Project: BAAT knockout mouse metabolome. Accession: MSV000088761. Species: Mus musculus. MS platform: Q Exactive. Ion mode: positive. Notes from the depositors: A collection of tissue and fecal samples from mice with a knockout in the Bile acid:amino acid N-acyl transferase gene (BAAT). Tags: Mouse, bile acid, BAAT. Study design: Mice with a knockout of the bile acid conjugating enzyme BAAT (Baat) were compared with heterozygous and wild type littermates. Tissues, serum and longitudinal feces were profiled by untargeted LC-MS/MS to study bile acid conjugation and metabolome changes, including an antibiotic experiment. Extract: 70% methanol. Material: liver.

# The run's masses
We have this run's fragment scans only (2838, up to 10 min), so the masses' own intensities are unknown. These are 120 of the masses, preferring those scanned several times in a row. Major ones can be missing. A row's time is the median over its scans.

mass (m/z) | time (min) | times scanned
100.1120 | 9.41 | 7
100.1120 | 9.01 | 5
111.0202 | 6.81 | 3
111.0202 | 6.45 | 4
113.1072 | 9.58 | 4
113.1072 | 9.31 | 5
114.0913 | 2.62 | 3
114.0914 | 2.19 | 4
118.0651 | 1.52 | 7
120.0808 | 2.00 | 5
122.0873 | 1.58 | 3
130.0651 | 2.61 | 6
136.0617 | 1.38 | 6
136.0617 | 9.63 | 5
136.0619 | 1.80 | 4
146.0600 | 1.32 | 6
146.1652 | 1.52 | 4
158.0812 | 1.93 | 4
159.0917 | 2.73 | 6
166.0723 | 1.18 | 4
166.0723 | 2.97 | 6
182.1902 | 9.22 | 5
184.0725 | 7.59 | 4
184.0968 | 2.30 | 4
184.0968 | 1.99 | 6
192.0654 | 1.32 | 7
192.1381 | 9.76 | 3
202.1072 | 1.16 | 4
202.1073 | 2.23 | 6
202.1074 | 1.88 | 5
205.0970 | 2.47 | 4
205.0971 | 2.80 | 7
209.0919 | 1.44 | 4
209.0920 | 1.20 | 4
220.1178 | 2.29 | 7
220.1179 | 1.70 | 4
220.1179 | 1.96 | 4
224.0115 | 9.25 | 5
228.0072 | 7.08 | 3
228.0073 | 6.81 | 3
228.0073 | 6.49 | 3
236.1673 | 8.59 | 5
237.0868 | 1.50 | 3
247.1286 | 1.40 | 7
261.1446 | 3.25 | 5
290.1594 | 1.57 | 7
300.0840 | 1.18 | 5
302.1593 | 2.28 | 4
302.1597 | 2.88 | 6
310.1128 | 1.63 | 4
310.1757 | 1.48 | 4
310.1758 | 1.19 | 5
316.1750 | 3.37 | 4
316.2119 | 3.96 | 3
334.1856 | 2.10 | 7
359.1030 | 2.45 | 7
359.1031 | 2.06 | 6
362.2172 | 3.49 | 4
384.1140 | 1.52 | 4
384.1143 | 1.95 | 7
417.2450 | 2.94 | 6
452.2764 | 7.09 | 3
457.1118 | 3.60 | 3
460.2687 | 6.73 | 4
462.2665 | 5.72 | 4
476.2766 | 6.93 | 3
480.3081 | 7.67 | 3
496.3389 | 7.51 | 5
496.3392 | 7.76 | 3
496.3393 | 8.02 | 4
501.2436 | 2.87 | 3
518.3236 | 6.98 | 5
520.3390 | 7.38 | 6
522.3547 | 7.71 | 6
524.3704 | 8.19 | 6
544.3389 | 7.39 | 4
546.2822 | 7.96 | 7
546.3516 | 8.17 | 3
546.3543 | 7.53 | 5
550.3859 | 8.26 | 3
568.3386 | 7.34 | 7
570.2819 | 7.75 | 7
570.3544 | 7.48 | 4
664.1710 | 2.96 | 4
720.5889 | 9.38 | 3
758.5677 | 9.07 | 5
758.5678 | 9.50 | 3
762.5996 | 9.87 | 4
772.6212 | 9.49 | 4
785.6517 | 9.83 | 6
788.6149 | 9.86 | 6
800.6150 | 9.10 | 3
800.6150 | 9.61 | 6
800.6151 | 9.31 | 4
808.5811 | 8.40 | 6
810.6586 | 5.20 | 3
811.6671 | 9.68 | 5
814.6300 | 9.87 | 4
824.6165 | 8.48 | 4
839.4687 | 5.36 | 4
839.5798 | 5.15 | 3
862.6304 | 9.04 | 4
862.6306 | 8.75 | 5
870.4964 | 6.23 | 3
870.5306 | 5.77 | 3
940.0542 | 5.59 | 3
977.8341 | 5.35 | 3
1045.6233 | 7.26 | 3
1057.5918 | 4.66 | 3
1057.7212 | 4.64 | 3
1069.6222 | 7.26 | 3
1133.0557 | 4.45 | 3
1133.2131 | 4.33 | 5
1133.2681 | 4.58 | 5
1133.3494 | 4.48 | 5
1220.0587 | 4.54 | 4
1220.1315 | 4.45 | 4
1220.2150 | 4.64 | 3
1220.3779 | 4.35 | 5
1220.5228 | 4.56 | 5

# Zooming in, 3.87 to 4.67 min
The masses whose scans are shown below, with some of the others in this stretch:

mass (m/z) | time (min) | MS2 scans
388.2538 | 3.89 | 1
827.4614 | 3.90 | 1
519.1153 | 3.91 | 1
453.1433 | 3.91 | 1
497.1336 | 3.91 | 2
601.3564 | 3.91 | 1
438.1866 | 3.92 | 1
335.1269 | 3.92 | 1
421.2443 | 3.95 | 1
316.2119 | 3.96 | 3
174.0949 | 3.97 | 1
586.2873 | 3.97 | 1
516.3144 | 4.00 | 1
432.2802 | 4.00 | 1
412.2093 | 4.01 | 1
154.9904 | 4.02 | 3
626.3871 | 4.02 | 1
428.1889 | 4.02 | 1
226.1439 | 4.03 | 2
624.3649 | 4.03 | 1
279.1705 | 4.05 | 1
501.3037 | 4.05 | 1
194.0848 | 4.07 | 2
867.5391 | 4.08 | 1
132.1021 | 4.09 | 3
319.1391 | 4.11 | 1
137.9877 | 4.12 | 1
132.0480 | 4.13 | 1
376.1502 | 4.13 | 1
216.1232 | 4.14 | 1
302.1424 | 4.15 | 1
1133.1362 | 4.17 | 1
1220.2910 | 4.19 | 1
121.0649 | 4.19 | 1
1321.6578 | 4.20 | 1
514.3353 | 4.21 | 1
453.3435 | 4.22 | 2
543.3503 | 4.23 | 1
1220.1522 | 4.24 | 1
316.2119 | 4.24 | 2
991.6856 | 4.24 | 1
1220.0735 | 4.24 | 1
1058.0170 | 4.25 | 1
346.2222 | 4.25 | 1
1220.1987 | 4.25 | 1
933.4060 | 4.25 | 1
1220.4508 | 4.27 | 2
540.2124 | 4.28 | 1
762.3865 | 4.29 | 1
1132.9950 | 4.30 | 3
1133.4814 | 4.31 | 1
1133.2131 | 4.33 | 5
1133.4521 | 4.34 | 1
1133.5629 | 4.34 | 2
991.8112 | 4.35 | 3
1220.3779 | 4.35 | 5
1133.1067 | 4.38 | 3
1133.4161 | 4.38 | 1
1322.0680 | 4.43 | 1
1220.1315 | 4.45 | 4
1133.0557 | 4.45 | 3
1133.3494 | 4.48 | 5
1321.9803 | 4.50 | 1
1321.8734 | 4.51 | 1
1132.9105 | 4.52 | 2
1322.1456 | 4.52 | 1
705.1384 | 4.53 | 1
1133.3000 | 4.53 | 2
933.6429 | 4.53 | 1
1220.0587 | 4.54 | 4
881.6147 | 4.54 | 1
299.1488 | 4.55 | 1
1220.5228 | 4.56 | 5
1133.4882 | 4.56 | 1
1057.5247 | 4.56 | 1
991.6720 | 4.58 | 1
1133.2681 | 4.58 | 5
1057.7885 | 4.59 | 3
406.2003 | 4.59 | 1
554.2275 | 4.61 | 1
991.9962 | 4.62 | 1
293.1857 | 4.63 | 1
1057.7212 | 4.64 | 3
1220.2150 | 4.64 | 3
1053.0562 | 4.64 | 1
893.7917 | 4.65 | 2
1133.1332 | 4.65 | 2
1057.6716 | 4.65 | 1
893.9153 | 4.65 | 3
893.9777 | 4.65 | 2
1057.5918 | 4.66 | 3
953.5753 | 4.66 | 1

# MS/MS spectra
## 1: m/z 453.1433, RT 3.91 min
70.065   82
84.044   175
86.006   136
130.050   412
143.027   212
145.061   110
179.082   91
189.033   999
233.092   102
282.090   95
Ion C19H25N4O7S+, likely [M+H]+ of C19H24N4O7S; structure open.
Assigned peaks:
m/z 282.090 C12H16N3O3S+ (C7H9NO4 lost)
m/z 233.092 C12H13N2O3+
m/z 179.082 C9H11N2O2+
m/z 145.061 C5H9N2O3+
m/z 143.027 C5H7N2OS+
m/z 130.050 C5H8NO3+
m/z 86.006 C3H4NS+
m/z 84.044 C4H6NO+
m/z 70.065 C4H8N+
Candidates for C19H24N4O7S [M+H]+, with the chance of each:
CC(=O)NC(CCC(=O)NC(CSC=Nc1ccccc1)C(=O)NCC(=O)O)C(=O)O (in silico) 18%
not listed 82%

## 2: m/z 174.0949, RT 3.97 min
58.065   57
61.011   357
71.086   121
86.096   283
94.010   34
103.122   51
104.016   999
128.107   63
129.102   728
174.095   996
Tentative composition C8H16NOS+. This ion alone may not settle the call.
Assigned peaks:
m/z 174.095 C8H16NOS+ precursor
m/z 128.107 C7H14NO+ (CH2S lost)
m/z 104.016 C3H6NOS+ (C5H10 lost)
m/z 86.096 C5H12N+ (C3H4OS lost)
m/z 71.086 C5H11+ (C3H5NOS lost)
m/z 61.011 C2H5S+ (C6H11NO lost)
m/z 58.065 C3H8N+ (C5H8OS lost)

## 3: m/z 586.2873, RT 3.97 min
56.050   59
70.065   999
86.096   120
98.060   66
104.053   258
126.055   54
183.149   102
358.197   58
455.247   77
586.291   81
Fragments with one fitting formula: 126.055 C6H8NO2+, 98.060 C5H8NO+, 86.096 C5H12N+, 70.065 C4H8N+, 56.050 C3H6N+.

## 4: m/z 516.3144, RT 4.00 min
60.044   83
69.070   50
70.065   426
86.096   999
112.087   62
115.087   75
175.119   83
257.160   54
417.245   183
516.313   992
Ion C22H42N7O7+, likely [M+H]+ of C22H41N7O7; structure open.
Assigned peaks:
m/z 516.313 C22H42N7O7+ precursor
m/z 417.245 C17H33N6O6+ (C5H9NO lost)
m/z 257.160 C11H21N4O3+
m/z 175.119 C6H15N4O2+
m/z 115.087 C5H11N2O+
m/z 112.087 C5H10N3+
m/z 86.096 C5H12N+
m/z 70.065 C4H8N+
m/z 69.070 C5H9+
m/z 60.044 C2H6NO+

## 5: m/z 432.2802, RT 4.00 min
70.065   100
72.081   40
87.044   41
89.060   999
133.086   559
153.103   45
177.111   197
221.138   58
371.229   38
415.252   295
[M+NH4]+ of C18H38O10, probably Nonaethylene glycol, OCCOCCOCCOCCOCCOCCOCCOCCOCCO. Likely class: Organooxygen compounds.
Assigned peaks:
m/z 415.252 C18H39O10+ (NH3 lost)
m/z 221.138 C10H21O5+ (piece *CCOCCOCCOCCOCCO)
m/z 177.111 C8H17O4+ (piece *CCOCCOCCOCCO)
m/z 133.086 C6H13O3+ (piece *CCOCCOCCO)
m/z 89.060 C4H9O2+ (piece *CCOCCO)
m/z 87.044 C4H7O2+
Candidates for C18H38O10 [M+NH4]+, with the chance of each:
Nonaethylene glycol, OCCOCCOCCOCCOCCOCCOCCOCCOCCO 87%
not listed 13%

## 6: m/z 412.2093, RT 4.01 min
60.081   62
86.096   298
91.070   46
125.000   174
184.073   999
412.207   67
Tentatively the lipid LPC 9:1;O (C17H34NO8P, [M+H]+).
Assigned peaks:
m/z 412.207 C17H35NO8P+ precursor
m/z 184.073 C5H15NO4P+
m/z 125.000 C2H6O4P+
m/z 86.096 C5H12N+
m/z 60.081 C3H10N+

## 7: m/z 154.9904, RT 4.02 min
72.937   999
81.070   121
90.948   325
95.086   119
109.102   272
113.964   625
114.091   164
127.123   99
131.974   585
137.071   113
Reads as inorganic or metal-containing ion.

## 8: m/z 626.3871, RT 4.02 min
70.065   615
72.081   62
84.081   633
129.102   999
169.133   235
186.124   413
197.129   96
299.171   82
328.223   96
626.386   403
Ion C29H52N7O8+, likely [M+H]+ of C29H51N7O8; structure open.
Assigned peaks:
m/z 626.386 C29H52N7O8+ precursor
m/z 299.171 C13H23N4O4+
m/z 197.129 C10H17N2O2+
m/z 186.124 C8H16N3O2+
m/z 169.133 C9H17N2O+
m/z 84.081 C5H10N+
m/z 72.081 C4H10N+
m/z 70.065 C4H8N+

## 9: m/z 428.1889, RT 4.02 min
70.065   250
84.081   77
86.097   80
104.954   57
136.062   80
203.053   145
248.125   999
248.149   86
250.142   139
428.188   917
Ion C18H31NNaO9+, likely [M+Na]+ of C18H31NO9; structure open.
Assigned peaks:
m/z 428.188 C18H31NNaO9+ precursor
m/z 250.142 C12H21NNaO3+ (C6H10O6 lost)
m/z 248.149 C11H22NO5+ (C7H9NaO4 lost)
m/z 248.125 C12H19NNaO3+ (C6H12O6 lost)
m/z 203.053 C6H12NaO6+
m/z 86.097 C5H12N+
m/z 84.081 C5H10N+
m/z 70.065 C4H8N+

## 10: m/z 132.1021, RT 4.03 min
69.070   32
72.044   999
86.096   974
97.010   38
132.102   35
[M+H]+ of C6H13NO2; a weak lead is Leucine, CC(C)CC(N)C(=O)O or something close to it. Likely class: Carboxylic acids and derivatives.
Assigned peaks:
m/z 132.102 C6H14NO2+ precursor
m/z 86.096 C5H12N+ (CH2O2 lost)
m/z 72.044 C3H6NO+ (C3H8O lost)

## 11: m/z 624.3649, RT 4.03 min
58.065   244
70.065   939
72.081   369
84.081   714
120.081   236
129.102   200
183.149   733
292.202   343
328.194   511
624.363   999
Fragments with one fitting formula: 84.081 C5H10N+, 72.081 C4H10N+, 70.065 C4H8N+, 58.065 C3H8N+.

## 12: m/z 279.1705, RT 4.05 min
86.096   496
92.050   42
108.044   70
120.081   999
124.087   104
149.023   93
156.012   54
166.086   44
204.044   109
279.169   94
Ion C15H23N2O3+, likely [M+H]+ of C15H22N2O3; structure open. Likely class: Carboxylic acids and derivatives.
Assigned peaks:
m/z 279.169 C15H23N2O3+ precursor
m/z 166.086 C9H12NO2+ (C6H11NO lost)
m/z 149.023 C8H5O3+ (C7H18N2 lost)
m/z 108.044 C6H6NO+ (C9H17NO2 lost)
m/z 92.050 C6H6N+ (C9H17NO3 lost)
m/z 86.096 C5H12N+ (C10H11NO3 lost)
Candidates for C15H22N2O3 [M+H]+, with the chance of each:
H-Leu-Phe-OH, CC(C)CC(N)C(=O)NC(Cc1ccccc1)C(=O)O 12%
H-Phe-Leu-OH, CC(C)CC(NC(=O)C(N)Cc1ccccc1)C(=O)O 6%
H-Ile-Phe, CCC(C)C(N)C(=O)NC(Cc1ccccc1)C(=O)O 5%
Phenylalanylisoleucine, CCC(C)C(NC(=O)C(N)Cc1ccccc1)C(=O)O 3%
not listed 74%

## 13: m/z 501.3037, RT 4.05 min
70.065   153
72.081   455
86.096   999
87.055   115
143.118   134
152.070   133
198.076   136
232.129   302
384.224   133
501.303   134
Ion C22H41N6O7+, likely [M+H]+ of C22H40N6O7; structure open.
Assigned peaks:
m/z 501.303 C22H41N6O7+ precursor
m/z 384.224 C17H30N5O5+ (C5H11NO2 lost)
m/z 232.129 C9H18N3O4+
m/z 198.076 C9H12NO4+
m/z 152.070 C8H10NO2+
m/z 143.118 C7H15N2O+
m/z 87.055 C3H7N2O+
m/z 86.096 C5H12N+
m/z 72.081 C4H10N+
m/z 70.065 C4H8N+
Candidates for C22H40N6O7 [M+H]+, with the chance of each:
CC(C)CC(NC(=O)CNC(=O)C(N)C(C)C)C(=O)NC(CC(N)=O)C(=O)NC(C(=O)O)C(C)C (in silico) 18%
not listed 82%

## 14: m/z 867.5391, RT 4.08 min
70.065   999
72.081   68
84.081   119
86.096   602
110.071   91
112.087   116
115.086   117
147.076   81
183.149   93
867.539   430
Tentative composition C39H71N12O10+. Likely class: Polypeptides.
Assigned peaks:
m/z 867.539 C39H71N12O10+ precursor
m/z 183.149 C10H19N2O+
m/z 147.076 C5H11N2O3+
m/z 115.086 C5H11N2O+
m/z 112.087 C5H10N3+
m/z 110.071 C5H8N3+
m/z 86.096 C5H12N+
m/z 84.081 C5H10N+
m/z 72.081 C4H10N+
m/z 70.065 C4H8N+

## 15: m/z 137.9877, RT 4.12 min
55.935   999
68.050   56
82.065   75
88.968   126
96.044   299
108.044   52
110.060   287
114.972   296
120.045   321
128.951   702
Reads as inorganic or metal-containing ion.

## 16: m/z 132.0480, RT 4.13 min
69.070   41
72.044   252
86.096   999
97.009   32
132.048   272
Fragments with one fitting formula: 72.044 C3H6NO+.

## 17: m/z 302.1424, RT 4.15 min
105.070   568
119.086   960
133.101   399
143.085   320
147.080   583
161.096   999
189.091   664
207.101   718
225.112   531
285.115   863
Ion C14H24NO4S+, likely [M+NH4]+ of C14H20O4S; structure open.
Assigned peaks:
m/z 285.115 C14H21O4S+ (NH3 lost)
m/z 225.112 C12H17O4+ (C2H7NS lost)
m/z 207.101 C12H15O3+
m/z 189.091 C12H13O2+
m/z 161.096 C11H13O+
m/z 147.080 C10H11O+
m/z 143.085 C11H11+
m/z 133.101 C10H13+ (C4H11NO4S lost)
m/z 119.086 C9H11+ (C5H13NO4S lost)
m/z 105.070 C8H9+ (C6H15NO4S lost)

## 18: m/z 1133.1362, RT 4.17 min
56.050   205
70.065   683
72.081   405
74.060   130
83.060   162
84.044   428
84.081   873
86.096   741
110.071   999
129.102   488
Fragments with one fitting formula: 110.071 C5H8N3+, 86.096 C5H12N+, 84.081 C5H10N+, 84.044 C4H6NO+, 83.060 C4H7N2+, 74.060 C3H8NO+, 72.081 C4H10N+, 70.065 C4H8N+, 56.050 C3H6N+.

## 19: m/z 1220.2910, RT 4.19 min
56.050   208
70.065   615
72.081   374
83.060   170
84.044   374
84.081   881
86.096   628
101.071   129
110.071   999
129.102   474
Fragments with one fitting formula: 110.071 C5H8N3+, 101.071 C4H9N2O+, 86.096 C5H12N+, 84.081 C5H10N+, 84.044 C4H6NO+, 83.060 C4H7N2+, 72.081 C4H10N+, 70.065 C4H8N+, 56.050 C3H6N+.

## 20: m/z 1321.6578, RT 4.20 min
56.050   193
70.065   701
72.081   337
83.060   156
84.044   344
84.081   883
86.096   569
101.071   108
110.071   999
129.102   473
Fragments with one fitting formula: 110.071 C5H8N3+, 101.071 C4H9N2O+, 86.096 C5H12N+, 84.081 C5H10N+, 84.044 C4H6NO+, 83.060 C4H7N2+, 72.081 C4H10N+, 70.065 C4H8N+, 56.050 C3H6N+.

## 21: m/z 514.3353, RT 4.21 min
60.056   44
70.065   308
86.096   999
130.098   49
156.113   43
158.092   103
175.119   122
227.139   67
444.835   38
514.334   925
Fragments with one fitting formula: 158.092 C6H12N3O2+, 86.096 C5H12N+, 70.065 C4H8N+.

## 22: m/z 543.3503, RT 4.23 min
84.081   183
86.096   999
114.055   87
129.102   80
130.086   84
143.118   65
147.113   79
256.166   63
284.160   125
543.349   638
Tentative composition C25H47N6O7+.
Assigned peaks:
m/z 543.349 C25H47N6O7+ precursor
m/z 284.160 C13H22N3O4+
m/z 256.166 C12H22N3O3+
m/z 147.113 C6H15N2O2+
m/z 143.118 C7H15N2O+
m/z 130.086 C6H12NO2+
m/z 114.055 C5H8NO2+
m/z 86.096 C5H12N+
m/z 84.081 C5H10N+

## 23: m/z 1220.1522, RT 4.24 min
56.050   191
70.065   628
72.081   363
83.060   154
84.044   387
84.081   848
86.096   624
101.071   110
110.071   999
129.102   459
Fragments with one fitting formula: 110.071 C5H8N3+, 101.071 C4H9N2O+, 86.096 C5H12N+, 84.081 C5H10N+, 84.044 C4H6NO+, 83.060 C4H7N2+, 72.081 C4H10N+, 70.065 C4H8N+, 56.050 C3H6N+.

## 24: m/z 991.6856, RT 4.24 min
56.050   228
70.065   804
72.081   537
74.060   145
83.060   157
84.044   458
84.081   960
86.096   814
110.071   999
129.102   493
Fragments with one fitting formula: 110.071 C5H8N3+, 86.096 C5H12N+, 84.081 C5H10N+, 84.044 C4H6NO+, 83.060 C4H7N2+, 74.060 C3H8NO+, 72.081 C4H10N+, 70.065 C4H8N+, 56.050 C3H6N+.

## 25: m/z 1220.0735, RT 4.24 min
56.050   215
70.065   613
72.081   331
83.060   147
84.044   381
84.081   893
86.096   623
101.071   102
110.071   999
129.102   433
Fragments with one fitting formula: 110.071 C5H8N3+, 101.071 C4H9N2O+, 86.096 C5H12N+, 84.081 C5H10N+, 84.044 C4H6NO+, 83.060 C4H7N2+, 72.081 C4H10N+, 70.065 C4H8N+, 56.050 C3H6N+.

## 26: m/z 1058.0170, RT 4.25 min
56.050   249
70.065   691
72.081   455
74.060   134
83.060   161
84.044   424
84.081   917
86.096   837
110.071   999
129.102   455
Fragments with one fitting formula: 110.071 C5H8N3+, 86.096 C5H12N+, 84.081 C5H10N+, 84.044 C4H6NO+, 83.060 C4H7N2+, 74.060 C3H8NO+, 72.081 C4H10N+, 70.065 C4H8N+, 56.050 C3H6N+.

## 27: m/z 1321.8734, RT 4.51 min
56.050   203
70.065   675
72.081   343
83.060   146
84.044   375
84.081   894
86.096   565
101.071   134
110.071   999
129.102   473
Fragments with one fitting formula: 110.071 C5H8N3+, 101.071 C4H9N2O+, 86.096 C5H12N+, 84.081 C5H10N+, 84.044 C4H6NO+, 83.060 C4H7N2+, 72.081 C4H10N+, 70.065 C4H8N+, 56.050 C3H6N+.

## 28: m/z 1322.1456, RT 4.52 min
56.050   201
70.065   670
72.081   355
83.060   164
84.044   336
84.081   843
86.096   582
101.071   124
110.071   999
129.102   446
Fragments with one fitting formula: 110.071 C5H8N3+, 101.071 C4H9N2O+, 86.096 C5H12N+, 84.081 C5H10N+, 84.044 C4H6NO+, 83.060 C4H7N2+, 72.081 C4H10N+, 70.065 C4H8N+, 56.050 C3H6N+.

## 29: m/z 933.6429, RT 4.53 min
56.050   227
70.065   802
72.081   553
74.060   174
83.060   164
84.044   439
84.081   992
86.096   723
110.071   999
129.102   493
Fragments with one fitting formula: 110.071 C5H8N3+, 86.096 C5H12N+, 84.081 C5H10N+, 84.044 C4H6NO+, 83.060 C4H7N2+, 74.060 C3H8NO+, 72.081 C4H10N+, 70.065 C4H8N+, 56.050 C3H6N+.

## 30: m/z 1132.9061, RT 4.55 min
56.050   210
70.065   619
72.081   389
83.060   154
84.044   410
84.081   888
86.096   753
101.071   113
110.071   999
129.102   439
Fragments with one fitting formula: 110.071 C5H8N3+, 101.071 C4H9N2O+, 86.096 C5H12N+, 84.081 C5H10N+, 84.044 C4H6NO+, 83.060 C4H7N2+, 72.081 C4H10N+, 70.065 C4H8N+, 56.050 C3H6N+.

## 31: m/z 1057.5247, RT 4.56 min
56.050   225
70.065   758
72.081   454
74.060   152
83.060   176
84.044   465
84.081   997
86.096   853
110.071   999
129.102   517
Tentative composition C50H86N2NaO16S2+. This ion alone may not settle the call.
Assigned peaks:
m/z 86.096 C5H12N+
m/z 84.081 C5H10N+
m/z 84.044 C4H6NO+
m/z 83.060 C4H7N2+
m/z 74.060 C3H8NO+
m/z 72.081 C4H10N+
m/z 70.065 C4H8N+
m/z 56.050 C3H6N+

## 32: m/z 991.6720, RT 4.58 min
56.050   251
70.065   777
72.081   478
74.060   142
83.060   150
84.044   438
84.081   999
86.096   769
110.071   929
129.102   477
Tentative composition C48H101N2O14P2+. This spectrum alone may not be enough to confirm it.
Assigned peaks:
m/z 86.096 C5H12N+
m/z 84.081 C5H10N+
m/z 84.044 C4H6NO+
m/z 83.060 C4H7N2+
m/z 74.060 C3H8NO+
m/z 72.081 C4H10N+
m/z 70.065 C4H8N+
m/z 56.050 C3H6N+

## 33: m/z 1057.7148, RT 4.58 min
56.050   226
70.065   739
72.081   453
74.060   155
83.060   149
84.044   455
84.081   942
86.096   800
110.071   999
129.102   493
Fragments with one fitting formula: 110.071 C5H8N3+, 86.096 C5H12N+, 84.081 C5H10N+, 84.044 C4H6NO+, 83.060 C4H7N2+, 74.060 C3H8NO+, 72.081 C4H10N+, 70.065 C4H8N+, 56.050 C3H6N+.

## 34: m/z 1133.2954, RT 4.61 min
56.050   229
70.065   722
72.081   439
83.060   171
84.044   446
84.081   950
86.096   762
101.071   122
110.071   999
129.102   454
Fragments with one fitting formula: 110.071 C5H8N3+, 101.071 C4H9N2O+, 86.096 C5H12N+, 84.081 C5H10N+, 84.044 C4H6NO+, 83.060 C4H7N2+, 72.081 C4H10N+, 70.065 C4H8N+, 56.050 C3H6N+.

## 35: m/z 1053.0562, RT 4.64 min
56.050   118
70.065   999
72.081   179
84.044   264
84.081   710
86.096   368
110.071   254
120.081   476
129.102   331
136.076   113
Fragments with one fitting formula: 136.076 C8H10NO+, 110.071 C5H8N3+, 86.096 C5H12N+, 84.081 C5H10N+, 84.044 C4H6NO+, 72.081 C4H10N+, 70.065 C4H8N+, 56.050 C3H6N+.

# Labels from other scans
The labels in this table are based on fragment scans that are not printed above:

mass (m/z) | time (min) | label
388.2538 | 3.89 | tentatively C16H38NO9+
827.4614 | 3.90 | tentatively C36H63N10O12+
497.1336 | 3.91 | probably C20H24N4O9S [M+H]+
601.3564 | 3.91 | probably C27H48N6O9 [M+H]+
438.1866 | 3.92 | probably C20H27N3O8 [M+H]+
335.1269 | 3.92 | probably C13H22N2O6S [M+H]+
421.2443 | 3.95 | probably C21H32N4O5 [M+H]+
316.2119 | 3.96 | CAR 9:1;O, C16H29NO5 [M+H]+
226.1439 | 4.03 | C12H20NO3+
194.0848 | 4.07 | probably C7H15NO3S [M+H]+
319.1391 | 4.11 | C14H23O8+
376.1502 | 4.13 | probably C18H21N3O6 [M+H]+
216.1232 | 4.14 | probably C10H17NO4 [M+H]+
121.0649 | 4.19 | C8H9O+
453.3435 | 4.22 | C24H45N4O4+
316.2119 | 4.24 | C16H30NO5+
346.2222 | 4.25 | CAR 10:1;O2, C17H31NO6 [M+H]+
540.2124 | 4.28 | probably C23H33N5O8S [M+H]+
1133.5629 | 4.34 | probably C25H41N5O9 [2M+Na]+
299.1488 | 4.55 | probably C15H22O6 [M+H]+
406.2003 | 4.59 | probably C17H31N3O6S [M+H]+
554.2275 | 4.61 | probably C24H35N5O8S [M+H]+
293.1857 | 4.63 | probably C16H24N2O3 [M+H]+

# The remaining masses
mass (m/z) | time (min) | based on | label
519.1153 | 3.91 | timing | probably [M+Na]+ of the molecule that gives 497.1336 (C20H24N4O9S)
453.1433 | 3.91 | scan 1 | probably C19H24N4O7S [M+H]+
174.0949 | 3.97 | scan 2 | tentatively C8H16NOS+
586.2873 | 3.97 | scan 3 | no label
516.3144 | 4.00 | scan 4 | probably C22H41N7O7 [M+H]+
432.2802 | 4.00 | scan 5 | likely Nonaethylene glycol, C18H38O10 [M+NH4]+, usually a lab contaminant
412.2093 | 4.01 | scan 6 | tentatively LPC 9:1;O, C17H34NO8P [M+H]+
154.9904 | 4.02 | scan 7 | probably an inorganic or metal-containing ion
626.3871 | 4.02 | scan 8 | probably C29H51N7O8 [M+H]+
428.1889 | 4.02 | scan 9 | probably C18H31NO9 [M+Na]+
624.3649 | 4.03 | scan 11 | no label
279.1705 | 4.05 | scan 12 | probably C15H22N2O3 [M+H]+
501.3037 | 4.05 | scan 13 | probably C22H40N6O7 [M+H]+
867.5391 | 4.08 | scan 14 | tentatively C39H71N12O10+
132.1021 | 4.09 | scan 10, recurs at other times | tentatively Leucine or an isomer, C6H13NO2 [M+H]+ (perhaps background, or a peak's tail)
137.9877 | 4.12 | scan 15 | probably an inorganic or metal-containing ion
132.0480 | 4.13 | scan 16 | no label
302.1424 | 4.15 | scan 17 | probably C14H20O4S [M+NH4]+
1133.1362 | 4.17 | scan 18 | no label
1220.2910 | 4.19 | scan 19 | no label
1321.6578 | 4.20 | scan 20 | no label
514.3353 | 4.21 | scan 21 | no label
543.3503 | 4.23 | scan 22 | tentatively C25H47N6O7+
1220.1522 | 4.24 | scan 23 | no label
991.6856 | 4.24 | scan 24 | no label
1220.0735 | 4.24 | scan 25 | no label
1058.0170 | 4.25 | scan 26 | no label
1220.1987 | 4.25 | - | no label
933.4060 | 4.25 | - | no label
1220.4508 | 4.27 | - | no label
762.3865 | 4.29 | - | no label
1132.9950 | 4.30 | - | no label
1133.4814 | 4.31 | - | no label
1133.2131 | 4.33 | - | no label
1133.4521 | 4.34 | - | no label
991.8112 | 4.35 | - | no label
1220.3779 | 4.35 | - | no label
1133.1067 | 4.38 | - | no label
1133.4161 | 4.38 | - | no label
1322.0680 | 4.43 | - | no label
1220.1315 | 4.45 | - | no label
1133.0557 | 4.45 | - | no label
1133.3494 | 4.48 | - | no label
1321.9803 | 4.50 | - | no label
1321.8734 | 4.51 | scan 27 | no label
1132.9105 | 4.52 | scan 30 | no label
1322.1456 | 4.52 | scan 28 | no label
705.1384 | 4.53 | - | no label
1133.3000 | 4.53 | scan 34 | no label
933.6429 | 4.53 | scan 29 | no label
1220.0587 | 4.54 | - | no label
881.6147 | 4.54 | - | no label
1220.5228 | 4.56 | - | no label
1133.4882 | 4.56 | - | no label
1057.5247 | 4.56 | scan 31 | tentatively C50H86N2NaO16S2+
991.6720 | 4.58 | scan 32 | tentatively C48H101N2O14P2+
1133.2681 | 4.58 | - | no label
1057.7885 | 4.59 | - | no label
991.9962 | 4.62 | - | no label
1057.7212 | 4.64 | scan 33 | no label
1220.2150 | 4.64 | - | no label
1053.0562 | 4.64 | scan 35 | no label
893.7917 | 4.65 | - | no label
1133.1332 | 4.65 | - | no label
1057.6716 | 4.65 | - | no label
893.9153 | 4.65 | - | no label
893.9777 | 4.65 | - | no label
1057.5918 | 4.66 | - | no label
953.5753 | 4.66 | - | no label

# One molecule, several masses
- At 3.91 min, 2 masses probably come from one molecule, C20H24N4O9S: 497.1336 [M+H]+ and 519.1153 [M+Na]+.